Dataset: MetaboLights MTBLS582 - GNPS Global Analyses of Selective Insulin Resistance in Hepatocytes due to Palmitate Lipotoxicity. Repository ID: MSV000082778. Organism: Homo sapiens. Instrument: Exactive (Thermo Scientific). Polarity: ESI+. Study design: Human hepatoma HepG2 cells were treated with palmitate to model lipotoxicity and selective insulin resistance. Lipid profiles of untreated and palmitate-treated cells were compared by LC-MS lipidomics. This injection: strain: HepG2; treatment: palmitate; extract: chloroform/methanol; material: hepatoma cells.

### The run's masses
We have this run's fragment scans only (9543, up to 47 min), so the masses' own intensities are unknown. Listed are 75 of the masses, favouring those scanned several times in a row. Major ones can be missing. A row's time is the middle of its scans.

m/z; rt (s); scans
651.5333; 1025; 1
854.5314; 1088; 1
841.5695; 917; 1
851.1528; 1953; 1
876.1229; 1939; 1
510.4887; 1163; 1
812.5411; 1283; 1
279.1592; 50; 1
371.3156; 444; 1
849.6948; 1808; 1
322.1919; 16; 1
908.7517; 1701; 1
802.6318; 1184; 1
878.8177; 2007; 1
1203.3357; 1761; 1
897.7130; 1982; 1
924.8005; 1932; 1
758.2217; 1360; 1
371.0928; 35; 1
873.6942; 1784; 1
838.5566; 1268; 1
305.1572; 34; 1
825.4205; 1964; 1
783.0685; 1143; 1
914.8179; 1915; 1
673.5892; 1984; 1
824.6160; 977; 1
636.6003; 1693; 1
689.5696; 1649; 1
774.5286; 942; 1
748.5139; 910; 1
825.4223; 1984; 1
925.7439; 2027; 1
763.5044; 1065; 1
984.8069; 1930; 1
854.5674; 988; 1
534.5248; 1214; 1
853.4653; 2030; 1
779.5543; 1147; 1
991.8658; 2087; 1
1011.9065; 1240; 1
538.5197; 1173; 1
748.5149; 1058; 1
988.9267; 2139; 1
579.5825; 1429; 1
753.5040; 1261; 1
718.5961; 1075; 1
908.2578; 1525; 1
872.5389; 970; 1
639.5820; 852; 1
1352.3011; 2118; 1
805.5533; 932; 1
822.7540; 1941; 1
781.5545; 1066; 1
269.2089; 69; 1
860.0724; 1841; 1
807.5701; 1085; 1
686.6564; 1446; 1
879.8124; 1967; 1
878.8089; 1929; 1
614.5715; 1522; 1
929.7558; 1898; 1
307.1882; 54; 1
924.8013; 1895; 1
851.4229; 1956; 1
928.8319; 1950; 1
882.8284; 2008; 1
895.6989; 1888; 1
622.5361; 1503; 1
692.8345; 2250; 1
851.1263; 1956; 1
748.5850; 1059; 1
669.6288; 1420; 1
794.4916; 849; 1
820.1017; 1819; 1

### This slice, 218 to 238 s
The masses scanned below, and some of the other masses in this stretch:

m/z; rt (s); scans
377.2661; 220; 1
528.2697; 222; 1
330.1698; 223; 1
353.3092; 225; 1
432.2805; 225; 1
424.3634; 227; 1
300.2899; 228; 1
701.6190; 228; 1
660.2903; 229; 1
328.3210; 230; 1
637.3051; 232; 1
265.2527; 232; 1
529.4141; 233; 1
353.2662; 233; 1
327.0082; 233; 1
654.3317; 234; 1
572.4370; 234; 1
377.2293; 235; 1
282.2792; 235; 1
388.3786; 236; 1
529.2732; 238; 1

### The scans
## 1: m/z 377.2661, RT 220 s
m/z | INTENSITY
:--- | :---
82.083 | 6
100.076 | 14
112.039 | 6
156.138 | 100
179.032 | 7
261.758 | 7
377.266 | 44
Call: Fragments with one fitting formula: 112.039 C5H6NO2+, 100.076 C5H10NO+. No confident formula. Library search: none.

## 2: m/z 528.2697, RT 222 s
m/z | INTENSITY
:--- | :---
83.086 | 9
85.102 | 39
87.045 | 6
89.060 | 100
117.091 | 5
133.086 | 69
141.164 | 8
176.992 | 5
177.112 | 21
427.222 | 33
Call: Fragments with one fitting formula: 141.164 C10H21+, 89.060 C4H9O2+, 87.045 C4H7O2+, 85.102 C6H13+, 83.086 C6H11+. No confident formula. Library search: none.

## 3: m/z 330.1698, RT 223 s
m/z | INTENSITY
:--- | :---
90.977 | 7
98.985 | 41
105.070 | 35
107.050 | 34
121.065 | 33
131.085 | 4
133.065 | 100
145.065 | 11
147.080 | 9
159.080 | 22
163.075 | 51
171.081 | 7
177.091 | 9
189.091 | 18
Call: Tentatively c1cc(OCC2CO2)ccc1Cc1ccc(OCC2CO2)cc1 or a related isomer (C19H20O4, [M+NH4]+). Class: Benzene and substituted derivatives.
Fragment ions:
  m/z 177.091 C11H13O2+
  m/z 171.081 C12H11O+
  m/z 163.075 C10H11O2+
  m/z 159.080 C11H11O+
  m/z 147.080 C10H11O+
  m/z 145.065 C10H9O+
  m/z 133.065 C9H9O+
  m/z 131.085 C10H11+
  m/z 121.065 C8H9O+
  m/z 107.050 C7H7O+
  m/z 105.070 C8H9+
Possible structures for C19H20O4 [M+NH4]+ (probability):
  c1cc(OCC2CO2)ccc1Cc1ccc(OCC2CO2)cc1: 15%
  c1ccc(OCC2CO2)c(Cc2ccccc2OCC2CO2)c1: 12%
  c1ccc(OCC2CO2)c(Cc2ccc(OCC3CO3)cc2)c1: 7%
  none of these: 66%

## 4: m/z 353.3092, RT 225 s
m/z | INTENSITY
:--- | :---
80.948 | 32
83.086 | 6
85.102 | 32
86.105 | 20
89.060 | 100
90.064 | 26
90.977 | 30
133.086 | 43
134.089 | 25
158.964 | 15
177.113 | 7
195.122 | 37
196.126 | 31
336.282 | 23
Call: Fragments with one fitting formula: 133.086 C6H13O3+, 89.060 C4H9O2+, 85.102 C6H13+, 83.086 C6H11+. No confident formula. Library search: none.

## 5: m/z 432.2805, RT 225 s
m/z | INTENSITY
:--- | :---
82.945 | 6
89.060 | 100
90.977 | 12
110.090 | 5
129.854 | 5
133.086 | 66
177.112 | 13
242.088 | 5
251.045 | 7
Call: Likely Nonaethylene glycol, OCCOCCOCCOCCOCCOCCOCCOCCOCCO (C18H38O10, [M+NH4]+). Class: Organooxygen compounds. A better scan would help confirm this.
Fragment ions:
  m/z 133.086 C6H13O3+
  m/z 89.060 C4H9O2+
Possible structures for C18H38O10 [M+NH4]+ (probability):
  Nonaethylene glycol, OCCOCCOCCOCCOCCOCCOCCOCCOCCO: 77%
  none of these: 23%

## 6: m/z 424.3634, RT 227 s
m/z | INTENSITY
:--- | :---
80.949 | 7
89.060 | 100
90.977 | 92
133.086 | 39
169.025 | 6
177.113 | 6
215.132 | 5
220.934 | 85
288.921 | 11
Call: Likely Laureth-5, CCCCCCCCCCCCOCCOCCOCCOCCOCCO or a close isomer (C22H46O6, [M+NH4]+). Some main peaks are unassigned, so the spectrum may be mixed.

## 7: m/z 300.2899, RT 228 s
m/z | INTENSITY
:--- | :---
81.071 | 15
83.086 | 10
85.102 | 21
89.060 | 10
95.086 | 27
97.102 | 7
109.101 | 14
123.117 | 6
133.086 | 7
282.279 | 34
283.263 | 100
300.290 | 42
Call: Ion formula C18H38NO2+; adduct and structure open.

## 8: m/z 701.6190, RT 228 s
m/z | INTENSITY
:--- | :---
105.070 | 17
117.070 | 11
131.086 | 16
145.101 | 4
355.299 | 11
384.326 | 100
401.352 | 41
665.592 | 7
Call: Tentative composition C44H81N2O4+.
Fragment ions:
  m/z 145.101 C11H13+
  m/z 131.086 C10H11+
  m/z 117.070 C9H9+
  m/z 105.070 C8H9+
Possible structures for C44H80N2O4 [M+H]+ (probability):
  CCCCCCC(O)CCCCCCCCCCC(=O)NCc1cccc(CNC(=O)CCCCCCCCCCC(O)CCCCCC)c1: 33%
  none of these: 67%

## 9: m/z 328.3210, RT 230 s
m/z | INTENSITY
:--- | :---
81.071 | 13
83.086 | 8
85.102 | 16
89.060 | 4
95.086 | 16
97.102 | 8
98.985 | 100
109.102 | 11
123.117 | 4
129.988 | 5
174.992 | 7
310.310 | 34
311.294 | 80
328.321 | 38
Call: Ion formula C20H42NO2+; adduct and structure open.

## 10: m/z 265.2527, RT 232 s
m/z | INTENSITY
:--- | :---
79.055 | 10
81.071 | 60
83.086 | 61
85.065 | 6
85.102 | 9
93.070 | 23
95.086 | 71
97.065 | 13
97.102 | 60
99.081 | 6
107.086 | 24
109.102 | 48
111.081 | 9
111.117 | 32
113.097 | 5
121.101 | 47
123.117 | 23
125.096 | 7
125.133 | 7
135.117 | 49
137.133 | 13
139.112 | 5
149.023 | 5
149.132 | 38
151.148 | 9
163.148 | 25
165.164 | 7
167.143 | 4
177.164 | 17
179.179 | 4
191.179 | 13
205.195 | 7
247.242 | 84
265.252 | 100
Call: Ion formula C18H33O+; adduct and structure open. Class: Fatty Acyls. May be an in-source fragment.
Fragment ions:
  m/z 265.252 precursor
  m/z 205.195 C15H25+ (C3H8O lost)
  m/z 191.179 C14H23+ (C4H10O lost)
  m/z 177.164 C13H21+ (C5H12O lost)
  m/z 165.164 C12H21+
  m/z 163.148 C12H19+
  m/z 151.148 C11H19+
  m/z 149.132 C11H17+
  m/z 139.112 C9H15O+
  m/z 137.133 C10H17+
  m/z 135.117 C10H15+
  m/z 125.133 C9H17+
  m/z 125.096 C8H13O+
  m/z 123.117 C9H15+
  m/z 121.101 C9H13+
  m/z 113.097 C7H13O+
  m/z 111.117 C8H15+
  m/z 111.081 C7H11O+
  m/z 109.102 C8H13+
  m/z 107.086 C8H11+
  m/z 99.081 C6H11O+
  m/z 97.102 C7H13+
  m/z 97.065 C6H9O+
  m/z 95.086 C7H11+
  m/z 93.070 C7H9+
  m/z 85.102 C6H13+
  m/z 85.065 C5H9O+
  m/z 83.086 C6H11+
  m/z 81.071 C6H9+
  m/z 79.055 C6H7+

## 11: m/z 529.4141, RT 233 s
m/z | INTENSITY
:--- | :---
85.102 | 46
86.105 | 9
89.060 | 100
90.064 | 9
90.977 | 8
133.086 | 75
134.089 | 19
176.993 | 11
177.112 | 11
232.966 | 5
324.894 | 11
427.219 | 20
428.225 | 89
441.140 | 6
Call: Ion C26H58NO9+, likely [M+NH4]+ of C26H54O9; structure open. Class: Organooxygen compounds. The selected precursor is its M+1 isotope peak.

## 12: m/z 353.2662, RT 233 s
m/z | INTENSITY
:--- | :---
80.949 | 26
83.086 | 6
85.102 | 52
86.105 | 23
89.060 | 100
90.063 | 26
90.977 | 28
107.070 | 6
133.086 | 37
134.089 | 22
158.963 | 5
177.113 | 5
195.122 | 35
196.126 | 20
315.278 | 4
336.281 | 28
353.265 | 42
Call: Fragments with one fitting formula: 133.086 C6H13O3+, 107.070 C4H11O3+, 89.060 C4H9O2+, 85.102 C6H13+, 83.086 C6H11+. No confident formula. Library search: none.

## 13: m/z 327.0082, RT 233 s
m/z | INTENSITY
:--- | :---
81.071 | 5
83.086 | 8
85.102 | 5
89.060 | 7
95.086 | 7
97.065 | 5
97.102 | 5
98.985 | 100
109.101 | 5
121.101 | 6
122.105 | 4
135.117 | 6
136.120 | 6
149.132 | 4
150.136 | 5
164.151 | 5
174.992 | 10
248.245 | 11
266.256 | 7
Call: Tentative composition C9H19Cl3O4P+.

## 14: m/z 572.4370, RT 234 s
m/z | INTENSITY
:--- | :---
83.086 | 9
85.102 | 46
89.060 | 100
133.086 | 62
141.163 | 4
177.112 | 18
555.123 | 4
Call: Tentatively CCCCCCCCCCOCCOCCOCCOCCOCCOCCOCCOCCOCCO or a related isomer (C28H58O10, [M+NH4]+). Class: Organooxygen compounds.
Fragment ions:
  m/z 177.112 C8H17O4+
  m/z 133.086 C6H13O3+
  m/z 89.060 C4H9O2+
  m/z 85.102 C6H13+
  m/z 83.086 C6H11+
Possible structures for C28H58O10 [M+NH4]+ (probability):
  CCCCCCCCCCOCCOCCOCCOCCOCCOCCOCCOCCOCCO: 32%
  CC(C)CCCCCCCOCCOCCOCCOCCOCCOCCOCCOCCOCCO: 4%
  none of these: 64%

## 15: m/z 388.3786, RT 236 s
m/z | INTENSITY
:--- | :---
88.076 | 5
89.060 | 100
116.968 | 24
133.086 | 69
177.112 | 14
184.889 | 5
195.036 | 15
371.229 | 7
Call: Fragments with one fitting formula: 89.060 C4H9O2+, 88.076 C4H10NO+. No confident formula. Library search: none.

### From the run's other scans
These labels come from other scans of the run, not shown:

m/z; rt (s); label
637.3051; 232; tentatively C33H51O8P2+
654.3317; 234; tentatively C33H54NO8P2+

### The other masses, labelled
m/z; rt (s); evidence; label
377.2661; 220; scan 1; no label
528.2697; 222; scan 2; no label
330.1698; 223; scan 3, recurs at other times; tentatively c1cc(OCC2CO2)ccc1Cc1ccc(OCC2CO2)cc1 or an isomer, C19H20O4 [M+NH4]+, usually a lab contaminant (perhaps background, or a peak's tail)
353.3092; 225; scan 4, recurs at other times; no label (perhaps background, or a peak's tail)
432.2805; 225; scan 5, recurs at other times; likely Nonaethylene glycol, C18H38O10 [M+NH4]+, usually a lab contaminant (perhaps background, or a peak's tail)
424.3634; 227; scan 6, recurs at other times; likely Laureth-5 or an isomer, C22H46O6 [M+NH4]+ (the spectrum may be mixed), usually a lab contaminant (perhaps background, or a peak's tail)
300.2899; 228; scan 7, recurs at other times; probably C18H38NO2+ (perhaps background, or a peak's tail)
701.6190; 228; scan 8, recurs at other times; tentatively C44H81N2O4+ (perhaps background, or a peak's tail)
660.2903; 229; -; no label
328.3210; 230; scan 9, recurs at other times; probably C20H42NO2+ (perhaps background, or a peak's tail)
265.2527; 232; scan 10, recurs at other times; C18H33O+ (perhaps background, or a peak's tail)
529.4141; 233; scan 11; perhaps an isotope peak of C26H58NO9+
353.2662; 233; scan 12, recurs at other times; no label (perhaps background, or a peak's tail)
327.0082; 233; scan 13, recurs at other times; tentatively C9H19Cl3O4P+ (perhaps background, or a peak's tail)
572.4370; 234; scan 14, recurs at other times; tentatively CCCCCCCCCCOCCOCCOCCOCCOCCOCCOCCOCCOCCO or an isomer, C28H58O10 [M+NH4]+, usually a lab contaminant (perhaps background, or a peak's tail)
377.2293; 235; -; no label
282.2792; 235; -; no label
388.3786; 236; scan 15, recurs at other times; no label (perhaps background, or a peak's tail)
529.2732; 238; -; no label